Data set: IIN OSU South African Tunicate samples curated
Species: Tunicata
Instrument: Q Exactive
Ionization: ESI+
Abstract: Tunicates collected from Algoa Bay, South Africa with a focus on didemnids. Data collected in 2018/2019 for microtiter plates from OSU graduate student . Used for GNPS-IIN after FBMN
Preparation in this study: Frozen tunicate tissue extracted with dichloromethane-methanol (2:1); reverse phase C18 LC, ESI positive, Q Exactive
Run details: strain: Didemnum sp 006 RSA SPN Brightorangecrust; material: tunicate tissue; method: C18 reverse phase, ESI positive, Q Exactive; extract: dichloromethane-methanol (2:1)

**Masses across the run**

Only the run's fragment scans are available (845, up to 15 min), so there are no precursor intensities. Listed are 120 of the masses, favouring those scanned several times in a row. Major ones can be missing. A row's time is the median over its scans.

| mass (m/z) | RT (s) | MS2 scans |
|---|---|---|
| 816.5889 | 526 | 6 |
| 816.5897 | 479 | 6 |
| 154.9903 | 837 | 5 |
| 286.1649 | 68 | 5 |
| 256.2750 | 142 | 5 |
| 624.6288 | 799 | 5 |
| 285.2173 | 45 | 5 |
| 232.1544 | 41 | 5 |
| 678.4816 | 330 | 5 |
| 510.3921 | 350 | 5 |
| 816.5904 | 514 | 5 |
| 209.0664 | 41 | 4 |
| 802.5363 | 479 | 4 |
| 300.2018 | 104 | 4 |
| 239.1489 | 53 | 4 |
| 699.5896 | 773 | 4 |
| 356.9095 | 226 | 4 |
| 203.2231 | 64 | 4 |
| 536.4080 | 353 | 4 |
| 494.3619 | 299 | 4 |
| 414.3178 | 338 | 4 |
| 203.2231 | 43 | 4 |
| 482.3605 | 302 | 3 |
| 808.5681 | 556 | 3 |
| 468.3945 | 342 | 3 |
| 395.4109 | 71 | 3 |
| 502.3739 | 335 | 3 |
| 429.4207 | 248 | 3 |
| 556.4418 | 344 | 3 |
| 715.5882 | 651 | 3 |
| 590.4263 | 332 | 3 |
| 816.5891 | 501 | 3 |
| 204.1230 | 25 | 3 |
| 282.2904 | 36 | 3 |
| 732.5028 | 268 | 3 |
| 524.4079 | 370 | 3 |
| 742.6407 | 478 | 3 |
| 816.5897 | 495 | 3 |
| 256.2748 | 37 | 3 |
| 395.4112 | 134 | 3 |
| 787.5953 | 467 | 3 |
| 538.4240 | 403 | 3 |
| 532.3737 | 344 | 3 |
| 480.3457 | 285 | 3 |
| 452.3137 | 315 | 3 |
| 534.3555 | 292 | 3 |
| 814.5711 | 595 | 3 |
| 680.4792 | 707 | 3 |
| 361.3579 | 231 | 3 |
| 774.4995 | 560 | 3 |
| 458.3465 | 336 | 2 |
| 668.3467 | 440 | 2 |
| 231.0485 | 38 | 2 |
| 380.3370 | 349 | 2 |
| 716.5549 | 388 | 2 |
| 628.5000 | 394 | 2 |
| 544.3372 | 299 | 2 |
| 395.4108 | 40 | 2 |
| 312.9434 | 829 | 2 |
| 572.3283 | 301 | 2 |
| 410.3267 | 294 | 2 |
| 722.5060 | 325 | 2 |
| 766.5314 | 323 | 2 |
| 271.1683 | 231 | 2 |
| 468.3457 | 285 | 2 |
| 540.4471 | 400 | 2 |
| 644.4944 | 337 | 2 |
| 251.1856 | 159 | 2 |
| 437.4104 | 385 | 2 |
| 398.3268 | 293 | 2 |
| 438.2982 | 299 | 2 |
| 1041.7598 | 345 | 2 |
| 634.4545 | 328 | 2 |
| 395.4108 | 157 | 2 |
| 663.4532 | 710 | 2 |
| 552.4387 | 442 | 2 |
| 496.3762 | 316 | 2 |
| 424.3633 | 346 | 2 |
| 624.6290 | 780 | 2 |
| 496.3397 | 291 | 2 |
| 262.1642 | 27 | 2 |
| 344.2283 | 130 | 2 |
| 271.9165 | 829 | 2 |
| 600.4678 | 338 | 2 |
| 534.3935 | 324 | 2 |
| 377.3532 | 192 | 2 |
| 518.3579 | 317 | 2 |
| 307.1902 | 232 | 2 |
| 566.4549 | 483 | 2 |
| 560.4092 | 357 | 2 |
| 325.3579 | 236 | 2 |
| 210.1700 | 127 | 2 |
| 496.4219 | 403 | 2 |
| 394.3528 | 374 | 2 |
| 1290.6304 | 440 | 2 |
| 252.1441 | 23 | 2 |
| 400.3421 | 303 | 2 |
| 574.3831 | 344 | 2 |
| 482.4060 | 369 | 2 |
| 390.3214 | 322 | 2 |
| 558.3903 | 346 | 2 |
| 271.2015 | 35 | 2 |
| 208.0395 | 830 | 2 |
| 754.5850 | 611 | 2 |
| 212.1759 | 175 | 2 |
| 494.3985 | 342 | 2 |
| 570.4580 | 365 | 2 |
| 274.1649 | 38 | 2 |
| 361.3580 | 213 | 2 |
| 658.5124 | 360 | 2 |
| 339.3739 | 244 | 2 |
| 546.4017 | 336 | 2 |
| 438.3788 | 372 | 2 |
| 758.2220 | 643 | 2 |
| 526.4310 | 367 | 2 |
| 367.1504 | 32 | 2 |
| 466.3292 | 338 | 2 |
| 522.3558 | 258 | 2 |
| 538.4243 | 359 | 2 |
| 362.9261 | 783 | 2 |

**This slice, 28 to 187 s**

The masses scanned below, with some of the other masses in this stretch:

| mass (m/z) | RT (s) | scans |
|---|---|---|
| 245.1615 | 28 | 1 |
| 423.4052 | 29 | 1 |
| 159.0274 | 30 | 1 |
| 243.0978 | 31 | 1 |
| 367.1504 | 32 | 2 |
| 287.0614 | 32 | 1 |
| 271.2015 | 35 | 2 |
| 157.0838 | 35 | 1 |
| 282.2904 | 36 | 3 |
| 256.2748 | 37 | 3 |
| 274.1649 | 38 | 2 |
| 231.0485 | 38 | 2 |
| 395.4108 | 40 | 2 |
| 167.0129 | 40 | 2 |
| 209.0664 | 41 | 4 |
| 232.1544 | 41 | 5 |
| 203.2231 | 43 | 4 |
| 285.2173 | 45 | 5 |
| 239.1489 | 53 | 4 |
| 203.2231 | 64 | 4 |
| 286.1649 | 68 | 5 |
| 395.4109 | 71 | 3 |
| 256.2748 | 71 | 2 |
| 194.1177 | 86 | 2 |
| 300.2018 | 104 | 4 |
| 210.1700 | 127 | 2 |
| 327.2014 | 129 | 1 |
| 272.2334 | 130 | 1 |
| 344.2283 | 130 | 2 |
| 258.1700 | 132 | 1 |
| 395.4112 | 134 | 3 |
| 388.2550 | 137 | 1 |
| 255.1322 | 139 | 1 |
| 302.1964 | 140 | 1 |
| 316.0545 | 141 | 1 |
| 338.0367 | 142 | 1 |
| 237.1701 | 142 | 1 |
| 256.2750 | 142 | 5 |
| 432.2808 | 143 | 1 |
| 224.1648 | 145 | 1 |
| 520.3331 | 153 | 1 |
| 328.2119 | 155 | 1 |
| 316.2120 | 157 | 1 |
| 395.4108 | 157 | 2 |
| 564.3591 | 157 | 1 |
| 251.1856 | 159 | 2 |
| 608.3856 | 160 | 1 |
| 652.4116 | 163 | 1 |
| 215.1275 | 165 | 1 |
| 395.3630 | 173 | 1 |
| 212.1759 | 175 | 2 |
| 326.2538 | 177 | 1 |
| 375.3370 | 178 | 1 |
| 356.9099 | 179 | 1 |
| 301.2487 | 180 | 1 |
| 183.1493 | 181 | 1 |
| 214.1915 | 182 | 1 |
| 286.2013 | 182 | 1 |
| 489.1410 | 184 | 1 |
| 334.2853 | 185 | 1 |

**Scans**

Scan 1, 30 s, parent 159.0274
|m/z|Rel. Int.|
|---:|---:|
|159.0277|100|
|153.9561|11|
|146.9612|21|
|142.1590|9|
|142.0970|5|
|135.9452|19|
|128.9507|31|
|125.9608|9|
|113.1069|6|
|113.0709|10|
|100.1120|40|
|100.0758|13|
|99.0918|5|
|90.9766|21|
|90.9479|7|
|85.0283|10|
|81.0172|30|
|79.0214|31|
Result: Reads as inorganic or metal-containing ion. (p = 0.80)

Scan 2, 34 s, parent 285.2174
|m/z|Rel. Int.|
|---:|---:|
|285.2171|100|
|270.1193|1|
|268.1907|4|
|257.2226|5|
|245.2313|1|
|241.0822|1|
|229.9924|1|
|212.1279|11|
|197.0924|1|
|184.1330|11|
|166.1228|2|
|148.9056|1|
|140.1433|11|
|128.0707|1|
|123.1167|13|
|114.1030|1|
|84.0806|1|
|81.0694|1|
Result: Tentative composition C15H29N2O3+. (p = 0.81).
Assigned peaks: m/z 81.0694 C6H9+; m/z 84.0806 C5H10N+; m/z 123.1167 C9H15+; m/z 128.0707 C6H10NO2+; m/z 140.1433 C9H18N+; m/z 166.1228 C10H16NO+; m/z 184.1330 C10H18NO2+; m/z 212.1279 C11H18NO3+; m/z 257.2226 C14H29N2O2+; m/z 268.1907 C15H26NO3+; m/z 285.2171 C15H29N2O3+ precursor

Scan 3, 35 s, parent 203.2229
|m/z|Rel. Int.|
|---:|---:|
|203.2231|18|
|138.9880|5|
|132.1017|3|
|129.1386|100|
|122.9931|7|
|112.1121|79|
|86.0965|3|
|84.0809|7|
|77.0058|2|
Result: C10H27N4+; most likely C10H26N4 as [M+H]+. No structure assigned. (p = 0.93). Likely class: Organonitrogen compounds. This scan alone may not settle the call.
Chance of each structure for C10H26N4 [M+H]+: 47% Thermospermine, NCCCCNCCCNCCCN; 3% Spermine, NCCCNCCCCNCCCN; 50% other
Assigned peaks: m/z 84.0809 C5H10N+; m/z 129.1386 C7H17N2+; m/z 203.2231 C10H27N4+ precursor

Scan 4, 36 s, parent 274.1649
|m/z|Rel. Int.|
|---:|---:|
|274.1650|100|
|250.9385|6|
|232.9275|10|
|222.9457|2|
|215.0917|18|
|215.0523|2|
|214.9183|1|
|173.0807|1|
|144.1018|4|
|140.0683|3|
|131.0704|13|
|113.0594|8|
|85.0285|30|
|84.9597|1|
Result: Fragments are those of a acylcarnitine. Mass fits CAR 6:1;O, C13H23NO5, as [M+H]+.
Assigned peaks: m/z 85.0285 C4H5O2+; m/z 113.0594 C6H9O2+; m/z 131.0704 C6H11O3+; m/z 144.1018 C7H14NO2+; m/z 173.0807 C8H13O4+; m/z 215.0917 C10H15O5+; m/z 274.1650 C13H24NO5+ precursor

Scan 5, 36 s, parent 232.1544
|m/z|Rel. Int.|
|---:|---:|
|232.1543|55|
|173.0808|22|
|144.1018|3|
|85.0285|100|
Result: Composition C11H22NO4+; not identified further. (p = 1.00).
Assigned peaks: m/z 85.0285 C4H5O2+; m/z 173.0808 C8H13O4+; m/z 232.1543 C11H22NO4+ precursor

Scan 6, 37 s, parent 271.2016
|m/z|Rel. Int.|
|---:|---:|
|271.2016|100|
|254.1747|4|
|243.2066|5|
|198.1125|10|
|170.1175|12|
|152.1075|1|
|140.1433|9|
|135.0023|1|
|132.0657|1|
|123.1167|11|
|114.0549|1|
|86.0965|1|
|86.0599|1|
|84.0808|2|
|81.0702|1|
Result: C14H27N2O3+; most likely C14H26N2O3 as [M+H]+. No structure assigned. (p = 0.95).
Chance of each structure for C14H26N2O3 [M+H]+: 16% CC1(C)CC(N(C=O)CCCC(=O)O)CC(C)(C)N1 (in silico); 5% CC1(C)CC(NC(=O)CCCC(=O)O)CC(C)(C)N1; 79% other
Assigned peaks: m/z 81.0702 C6H9+; m/z 84.0808 C5H10N+; m/z 86.0599 C4H8NO+; m/z 86.0965 C5H12N+; m/z 114.0549 C5H8NO2+; m/z 123.1167 C9H15+; m/z 132.0657 C5H10NO3+; m/z 140.1433 C9H18N+; m/z 152.1075 C9H14NO+; m/z 170.1175 C9H16NO2+; m/z 198.1125 C10H16NO3+; m/z 243.2066 C13H27N2O2+; m/z 254.1747 C14H24NO3+; m/z 271.2016 C14H27N2O3+ precursor

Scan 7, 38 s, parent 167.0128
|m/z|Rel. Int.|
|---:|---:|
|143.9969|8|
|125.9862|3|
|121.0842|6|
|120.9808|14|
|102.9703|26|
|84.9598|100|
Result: Reads as inorganic or metal-containing ion. (p = 0.80)

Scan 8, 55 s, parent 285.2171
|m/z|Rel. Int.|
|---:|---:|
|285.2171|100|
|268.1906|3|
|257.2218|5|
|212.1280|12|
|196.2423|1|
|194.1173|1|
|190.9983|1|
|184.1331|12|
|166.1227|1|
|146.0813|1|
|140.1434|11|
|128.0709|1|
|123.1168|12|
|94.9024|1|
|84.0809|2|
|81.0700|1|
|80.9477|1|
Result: Tentative composition C15H29N2O3+. (p = 0.81).
Assigned peaks: m/z 81.0700 C6H9+; m/z 84.0809 C5H10N+; m/z 123.1168 C9H15+; m/z 128.0709 C6H10NO2+; m/z 140.1434 C9H18N+; m/z 146.0813 C6H12NO3+; m/z 166.1227 C10H16NO+; m/z 184.1331 C10H18NO2+; m/z 212.1280 C11H18NO3+; m/z 257.2218 C14H29N2O2+; m/z 268.1906 C15H26NO3+; m/z 285.2171 C15H29N2O3+ precursor

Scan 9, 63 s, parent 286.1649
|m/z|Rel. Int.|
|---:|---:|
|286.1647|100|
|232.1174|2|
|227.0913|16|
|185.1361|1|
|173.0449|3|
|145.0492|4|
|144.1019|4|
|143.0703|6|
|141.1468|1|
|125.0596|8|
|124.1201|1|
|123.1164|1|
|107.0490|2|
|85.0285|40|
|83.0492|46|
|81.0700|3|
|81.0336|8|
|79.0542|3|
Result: Level 3: CAR 7:2;O | C14H23NO5 | [M+H]+.
Assigned peaks: m/z 79.0542 C6H7+; m/z 81.0336 C5H5O+; m/z 81.0700 C6H9+; m/z 83.0492 C5H7O+; m/z 85.0285 C4H5O2+; m/z 107.0490 C7H7O+; m/z 125.0596 C7H9O2+; m/z 143.0703 C7H11O3+; m/z 144.1019 C7H14NO2+; m/z 145.0492 C6H9O4+; m/z 173.0449 C7H9O5+; m/z 227.0913 C11H15O5+; m/z 232.1174 C10H18NO5+; m/z 286.1647 C14H24NO5+ precursor

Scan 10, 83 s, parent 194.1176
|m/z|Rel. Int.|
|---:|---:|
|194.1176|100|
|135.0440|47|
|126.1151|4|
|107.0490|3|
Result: Composition C11H16NO2+; not identified further. (p = 0.99).
Assigned peaks: m/z 107.0490 C7H7O+; m/z 135.0440 C8H7O2+; m/z 194.1176 C11H16NO2+ precursor

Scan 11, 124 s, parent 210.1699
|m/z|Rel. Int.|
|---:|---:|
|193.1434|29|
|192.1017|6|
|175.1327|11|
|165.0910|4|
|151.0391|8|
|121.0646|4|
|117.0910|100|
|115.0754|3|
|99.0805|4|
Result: C9H24NO4+; most likely C9H20O4 as [M+NH4]+. No structure assigned. (p = 0.97).
Chance of each structure for C9H20O4 [M+NH4]+: 12% 1-[2-(2-hydroxypropoxy)propoxy]propan-2-ol, CC(O)COCC(C)OCC(C)O; 8% 3-[3-(3-hydroxypropoxy)propoxy]propan-1-ol, OCCCOCCCOCCCO; 80% other
Assigned peaks: m/z 99.0805 C6H11O+; m/z 117.0910 C6H13O2+; m/z 175.1327 C9H19O3+; m/z 193.1434 C9H21O4+

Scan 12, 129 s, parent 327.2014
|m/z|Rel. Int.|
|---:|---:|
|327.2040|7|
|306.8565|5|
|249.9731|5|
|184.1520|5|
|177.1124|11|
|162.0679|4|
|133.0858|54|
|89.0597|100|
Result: Best structure, with high confidence: heptaethylene glycol, OCCOCCOCCOCCOCCOCCOCCO (C14H30O8, [M+H]+). (p = 0.96). Likely class: Organooxygen compounds.
Chance of each structure for C14H30O8 [M+H]+: 96% heptaethylene glycol, OCCOCCOCCOCCOCCOCCOCCO; 4% other
Assigned peaks: m/z 89.0597 C4H9O2+ from *CCOCCO; m/z 133.0858 C6H13O3+ from *CCOCCOCCO; m/z 177.1124 C8H17O4+ from *CCOCCOCCOCCO; m/z 327.2040 C14H31O8+ precursor

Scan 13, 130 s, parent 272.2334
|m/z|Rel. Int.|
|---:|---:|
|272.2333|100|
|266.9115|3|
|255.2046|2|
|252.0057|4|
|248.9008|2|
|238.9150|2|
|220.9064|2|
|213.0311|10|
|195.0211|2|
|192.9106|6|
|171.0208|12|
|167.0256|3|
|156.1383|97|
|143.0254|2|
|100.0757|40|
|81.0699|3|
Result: Low-mass fragments fit 156.1383 C9H18NO+, 100.0757 C5H10NO+. Formula candidates: C14H30N3O2+ 0.36.

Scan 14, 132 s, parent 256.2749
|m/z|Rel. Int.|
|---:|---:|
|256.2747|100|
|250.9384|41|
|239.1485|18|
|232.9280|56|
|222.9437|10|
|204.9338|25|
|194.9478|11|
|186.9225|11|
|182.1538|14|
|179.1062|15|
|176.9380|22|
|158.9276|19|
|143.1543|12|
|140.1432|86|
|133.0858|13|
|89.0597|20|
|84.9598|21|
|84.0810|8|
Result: Low-mass fragments fit 143.1543 C8H19N2+, 140.1432 C9H18N+, 84.0810 C5H10N+.

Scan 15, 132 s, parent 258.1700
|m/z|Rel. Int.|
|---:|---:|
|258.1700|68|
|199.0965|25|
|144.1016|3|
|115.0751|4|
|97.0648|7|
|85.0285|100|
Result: acylcarnitine; CAR 6:1; C13H23NO4; [M+H]+.
Assigned peaks: m/z 85.0285 C4H5O2+; m/z 97.0648 C6H9O+; m/z 115.0751 C6H11O2+; m/z 199.0965 C10H15O4+; m/z 258.1700 C13H24NO4+ precursor

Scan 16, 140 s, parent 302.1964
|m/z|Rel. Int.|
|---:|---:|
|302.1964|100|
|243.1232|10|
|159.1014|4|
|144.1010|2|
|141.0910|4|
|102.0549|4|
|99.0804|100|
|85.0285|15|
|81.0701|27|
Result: Composition C15H28NO5+; not identified further. (p = 1.00).
Assigned peaks: m/z 81.0701 C6H9+; m/z 85.0285 C4H5O2+; m/z 99.0804 C6H11O+; m/z 159.1014 C8H15O3+; m/z 243.1232 C12H19O5+; m/z 302.1964 C15H28NO5+ precursor

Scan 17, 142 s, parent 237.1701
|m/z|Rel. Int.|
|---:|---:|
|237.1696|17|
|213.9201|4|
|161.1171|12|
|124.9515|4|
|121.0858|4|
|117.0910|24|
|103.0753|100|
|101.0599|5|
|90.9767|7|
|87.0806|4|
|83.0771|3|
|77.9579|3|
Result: C11H25O5+; most likely C11H24O5 as [M+H]+. No structure assigned. (p = 0.97). Likely class: Organooxygen compounds.
Chance of each structure for C11H24O5 [M+H]+: 29% CC(O)COC(C)COC(C)COCCO; 6% CC(CO)OCC(C)OCC(C)OCCO (in silico); 65% other
Assigned peaks: m/z 87.0806 C5H11O+; m/z 101.0599 C5H9O2+; m/z 103.0753 C5H11O2+; m/z 117.0910 C6H13O2+; m/z 161.1171 C8H17O3+; m/z 237.1696 C11H25O5+ precursor

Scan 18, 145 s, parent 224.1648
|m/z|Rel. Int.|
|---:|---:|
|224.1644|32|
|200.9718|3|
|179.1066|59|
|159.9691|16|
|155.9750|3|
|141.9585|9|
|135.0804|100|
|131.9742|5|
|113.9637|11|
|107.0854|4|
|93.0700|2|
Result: Composition C13H22NO2+; not identified further. (p = 0.99).
Assigned peaks: m/z 107.0854 C8H11+; m/z 135.0804 C9H11O+; m/z 179.1066 C11H15O2+; m/z 224.1644 C13H22NO2+ precursor

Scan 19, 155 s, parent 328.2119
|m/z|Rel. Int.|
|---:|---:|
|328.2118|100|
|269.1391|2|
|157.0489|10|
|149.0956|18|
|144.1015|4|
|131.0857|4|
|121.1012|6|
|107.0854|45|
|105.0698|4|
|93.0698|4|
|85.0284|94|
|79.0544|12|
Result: Lipid: CAR 10:2;O (C17H29NO5, [M+H]+).
Assigned peaks: m/z 79.0544 C6H7+; m/z 85.0284 C4H5O2+; m/z 93.0698 C7H9+; m/z 107.0854 C8H11+; m/z 121.1012 C9H13+; m/z 131.0857 C10H11+; m/z 144.1015 C7H14NO2+; m/z 149.0956 C10H13O+; m/z 157.0489 C7H9O4+; m/z 328.2118 C17H30NO5+ precursor

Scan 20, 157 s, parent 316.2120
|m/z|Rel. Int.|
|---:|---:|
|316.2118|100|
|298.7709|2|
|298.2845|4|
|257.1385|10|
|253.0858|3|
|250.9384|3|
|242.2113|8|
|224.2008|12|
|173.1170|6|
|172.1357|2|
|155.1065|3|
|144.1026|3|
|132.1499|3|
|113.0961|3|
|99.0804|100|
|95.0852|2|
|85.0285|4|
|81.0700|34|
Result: Composition C16H30NO5+; not identified further. (p = 0.99).
Assigned peaks: m/z 81.0700 C6H9+; m/z 85.0285 C4H5O2+; m/z 99.0804 C6H11O+; m/z 173.1170 C9H17O3+; m/z 224.2008 C14H26NO+; m/z 242.2113 C14H28NO2+; m/z 257.1385 C13H21O5+; m/z 316.2118 C16H30NO5+ precursor

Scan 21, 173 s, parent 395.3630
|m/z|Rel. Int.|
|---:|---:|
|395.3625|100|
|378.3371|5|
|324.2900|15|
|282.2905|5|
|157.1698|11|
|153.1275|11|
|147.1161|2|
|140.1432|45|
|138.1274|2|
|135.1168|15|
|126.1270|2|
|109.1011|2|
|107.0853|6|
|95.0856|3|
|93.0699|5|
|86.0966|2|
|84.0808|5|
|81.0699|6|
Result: Composition C24H47N2O2+; not identified further. (p = 0.98).
Assigned peaks: m/z 81.0699 C6H9+; m/z 84.0808 C5H10N+; m/z 86.0966 C5H12N+; m/z 93.0699 C7H9+; m/z 95.0856 C7H11+; m/z 107.0853 C8H11+; m/z 109.1011 C8H13+; m/z 135.1168 C10H15+; m/z 138.1274 C9H16N+; m/z 140.1432 C9H18N+; m/z 153.1275 C10H17O+; m/z 157.1698 C9H21N2+; m/z 324.2900 C20H38NO2+; m/z 378.3371 C24H44NO2+; m/z 395.3625 C24H47N2O2+ precursor

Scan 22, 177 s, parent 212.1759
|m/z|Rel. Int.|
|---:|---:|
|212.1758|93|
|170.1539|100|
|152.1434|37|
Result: C11H22N3O+; most likely C11H21N3O as [M+H]+. No structure assigned. (p = 0.82).
Assigned peaks: m/z 152.1434 C10H18N+; m/z 170.1539 C10H20NO+; m/z 212.1758 C11H22N3O+ precursor

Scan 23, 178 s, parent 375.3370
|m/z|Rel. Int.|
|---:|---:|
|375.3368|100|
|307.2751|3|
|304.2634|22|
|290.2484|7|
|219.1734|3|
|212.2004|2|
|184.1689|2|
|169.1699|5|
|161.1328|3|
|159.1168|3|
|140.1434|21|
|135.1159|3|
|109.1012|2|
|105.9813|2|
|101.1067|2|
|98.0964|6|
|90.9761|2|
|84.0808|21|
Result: Tentative composition C24H43N2O+. (p = 0.80).
Assigned peaks: m/z 84.0808 C5H10N+; m/z 98.0964 C6H12N+; m/z 101.1067 C5H13N2+; m/z 109.1012 C8H13+; m/z 135.1159 C10H15+; m/z 140.1434 C9H18N+; m/z 159.1168 C12H15+; m/z 161.1328 C12H17+; m/z 169.1699 C10H21N2+; m/z 184.1689 C11H22NO+; m/z 212.2004 C13H26NO+; m/z 219.1734 C15H23O+; m/z 290.2484 C19H32NO+; m/z 304.2634 C20H34NO+; m/z 307.2751 C19H35N2O+; m/z 375.3368 C24H43N2O+ precursor

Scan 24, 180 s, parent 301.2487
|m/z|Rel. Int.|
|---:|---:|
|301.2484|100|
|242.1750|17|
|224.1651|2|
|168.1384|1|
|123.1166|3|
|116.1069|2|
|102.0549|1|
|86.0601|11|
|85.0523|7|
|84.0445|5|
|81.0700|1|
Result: Tentative composition C16H33N2O3+. (p = 0.84).
Assigned peaks: m/z 81.0700 C6H9+; m/z 84.0445 C4H6NO+; m/z 86.0601 C4H8NO+; m/z 102.0549 C4H8NO2+; m/z 116.1069 C6H14NO+; m/z 123.1166 C9H15+; m/z 168.1384 C10H18NO+; m/z 224.1651 C13H22NO2+; m/z 242.1750 C13H24NO3+; m/z 301.2484 C16H33N2O3+ precursor

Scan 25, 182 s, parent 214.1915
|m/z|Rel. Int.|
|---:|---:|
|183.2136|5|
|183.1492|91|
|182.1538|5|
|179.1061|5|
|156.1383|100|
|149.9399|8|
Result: Tentative composition C11H24N3O+. (p = 0.72).
Assigned peaks: m/z 156.1383 C9H18NO+; m/z 183.1492 C10H19N2O+

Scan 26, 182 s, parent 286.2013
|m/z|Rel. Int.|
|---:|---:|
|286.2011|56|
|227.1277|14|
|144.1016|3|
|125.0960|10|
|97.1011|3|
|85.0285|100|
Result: Composition C15H28NO4+; not identified further. (p = 1.00). Likely class: Fatty Acyls.
Assigned peaks: m/z 85.0285 C4H5O2+; m/z 125.0960 C8H13O+; m/z 227.1277 C12H19O4+; m/z 286.2011 C15H28NO4+ precursor

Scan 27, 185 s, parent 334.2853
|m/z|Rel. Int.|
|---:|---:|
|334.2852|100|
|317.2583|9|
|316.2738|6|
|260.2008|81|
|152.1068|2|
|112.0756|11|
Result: Composition C20H36N3O+; not identified further. (p = 0.97).
Assigned peaks: m/z 112.0756 C6H10NO+; m/z 260.2008 C17H26NO+; m/z 316.2738 C20H34N3+; m/z 317.2583 C20H33N2O+; m/z 334.2852 C20H36N3O+ precursor

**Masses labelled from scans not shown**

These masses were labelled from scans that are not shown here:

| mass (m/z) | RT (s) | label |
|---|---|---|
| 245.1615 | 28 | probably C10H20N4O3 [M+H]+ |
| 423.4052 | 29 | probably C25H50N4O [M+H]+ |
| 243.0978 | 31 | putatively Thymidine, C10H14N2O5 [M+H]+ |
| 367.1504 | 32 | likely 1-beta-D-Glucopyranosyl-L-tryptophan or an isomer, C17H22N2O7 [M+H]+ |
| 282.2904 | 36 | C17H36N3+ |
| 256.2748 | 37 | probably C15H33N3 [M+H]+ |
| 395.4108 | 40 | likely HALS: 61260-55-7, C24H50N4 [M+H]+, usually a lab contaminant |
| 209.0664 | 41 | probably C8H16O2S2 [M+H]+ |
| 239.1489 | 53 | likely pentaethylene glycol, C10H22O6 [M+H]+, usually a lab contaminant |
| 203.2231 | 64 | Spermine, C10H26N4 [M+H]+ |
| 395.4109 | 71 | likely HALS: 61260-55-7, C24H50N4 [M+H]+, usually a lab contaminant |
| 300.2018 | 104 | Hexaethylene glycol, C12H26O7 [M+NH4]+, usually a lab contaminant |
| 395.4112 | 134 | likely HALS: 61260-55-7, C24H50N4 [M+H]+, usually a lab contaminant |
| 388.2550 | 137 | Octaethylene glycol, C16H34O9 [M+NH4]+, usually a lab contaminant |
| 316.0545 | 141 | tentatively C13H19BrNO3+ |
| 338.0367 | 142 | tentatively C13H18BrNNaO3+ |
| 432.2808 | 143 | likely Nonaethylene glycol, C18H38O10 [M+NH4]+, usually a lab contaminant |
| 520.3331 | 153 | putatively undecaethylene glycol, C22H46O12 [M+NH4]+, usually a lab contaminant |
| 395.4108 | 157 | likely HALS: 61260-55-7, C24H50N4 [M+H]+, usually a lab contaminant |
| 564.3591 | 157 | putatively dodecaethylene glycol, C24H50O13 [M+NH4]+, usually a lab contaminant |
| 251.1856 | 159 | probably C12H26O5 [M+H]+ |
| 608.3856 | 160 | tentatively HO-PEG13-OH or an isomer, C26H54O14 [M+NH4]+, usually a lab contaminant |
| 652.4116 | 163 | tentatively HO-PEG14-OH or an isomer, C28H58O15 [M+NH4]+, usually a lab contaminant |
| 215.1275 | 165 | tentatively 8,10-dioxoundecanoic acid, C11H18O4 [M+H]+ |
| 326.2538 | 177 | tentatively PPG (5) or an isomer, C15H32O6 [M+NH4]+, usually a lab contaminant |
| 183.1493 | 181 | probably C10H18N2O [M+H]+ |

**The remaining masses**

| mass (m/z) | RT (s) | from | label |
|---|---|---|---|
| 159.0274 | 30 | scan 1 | probably an inorganic or metal-containing ion |
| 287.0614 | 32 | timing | probably [M+2Na-H]+ of the molecule that gives 243.0978 (putatively Thymidine) |
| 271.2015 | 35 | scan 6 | probably C14H26N2O3 [M+H]+ |
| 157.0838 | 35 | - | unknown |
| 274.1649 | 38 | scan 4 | CAR 6:1;O, C13H23NO5 [M+H]+ |
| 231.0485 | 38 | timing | probably [M+Na]+ of the molecule that gives 209.0664 (C8H16O2S2) |
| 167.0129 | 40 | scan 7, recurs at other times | probably an inorganic or metal-containing ion (perhaps background, or a peak's tail) |
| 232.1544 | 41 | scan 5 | C11H22NO4+ |
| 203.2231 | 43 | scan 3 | probably C10H26N4 [M+H]+ |
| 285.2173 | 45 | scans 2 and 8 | tentatively C15H29N2O3+ |
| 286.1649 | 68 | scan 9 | CAR 7:2;O, C14H23NO5 [M+H]+ |
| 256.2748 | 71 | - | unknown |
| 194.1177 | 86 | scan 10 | C11H16NO2+ |
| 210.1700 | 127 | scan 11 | probably C9H20O4 [M+NH4]+ |
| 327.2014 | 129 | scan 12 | heptaethylene glycol, C14H30O8 [M+H]+, usually a lab contaminant |
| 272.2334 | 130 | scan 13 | unknown |
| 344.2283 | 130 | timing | probably [M+NH4]+ of the molecule that gives 327.2014 (heptaethylene glycol), usually a lab contaminant |
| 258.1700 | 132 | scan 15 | CAR 6:1, C13H23NO4 [M+H]+ |
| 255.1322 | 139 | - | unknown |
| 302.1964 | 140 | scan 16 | C15H28NO5+ |
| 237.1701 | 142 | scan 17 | probably C11H24O5 [M+H]+ |
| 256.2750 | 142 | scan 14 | unknown |
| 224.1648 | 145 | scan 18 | C13H22NO2+ |
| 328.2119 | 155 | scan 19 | CAR 10:2;O, C17H29NO5 [M+H]+ |
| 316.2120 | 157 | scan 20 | C16H30NO5+ |
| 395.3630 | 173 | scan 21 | C24H47N2O2+ |
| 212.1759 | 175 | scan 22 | probably C11H21N3O [M+H]+ |
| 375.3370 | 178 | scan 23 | tentatively C24H43N2O+ |
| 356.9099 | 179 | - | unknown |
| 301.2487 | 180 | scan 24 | tentatively C16H33N2O3+ |
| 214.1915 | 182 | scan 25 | tentatively C11H24N3O+ |
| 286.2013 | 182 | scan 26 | C15H28NO4+ |
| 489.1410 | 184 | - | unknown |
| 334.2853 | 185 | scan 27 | C20H36N3O+ |

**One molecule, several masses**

- At 31 s, 2 masses probably come from one molecule, putatively Thymidine (C10H14N2O5): 243.0978 [M+H]+ and 287.0614 [M+2Na-H]+.
- At 41 s, 2 masses probably come from one molecule, C8H16O2S2: 209.0664 [M+H]+ and 231.0485 [M+Na]+.
- At 129 s, 2 masses probably come from one molecule, heptaethylene glycol (C14H30O8), usually a lab contaminant: 327.2014 [M+H]+ and 344.2283 [M+NH4]+.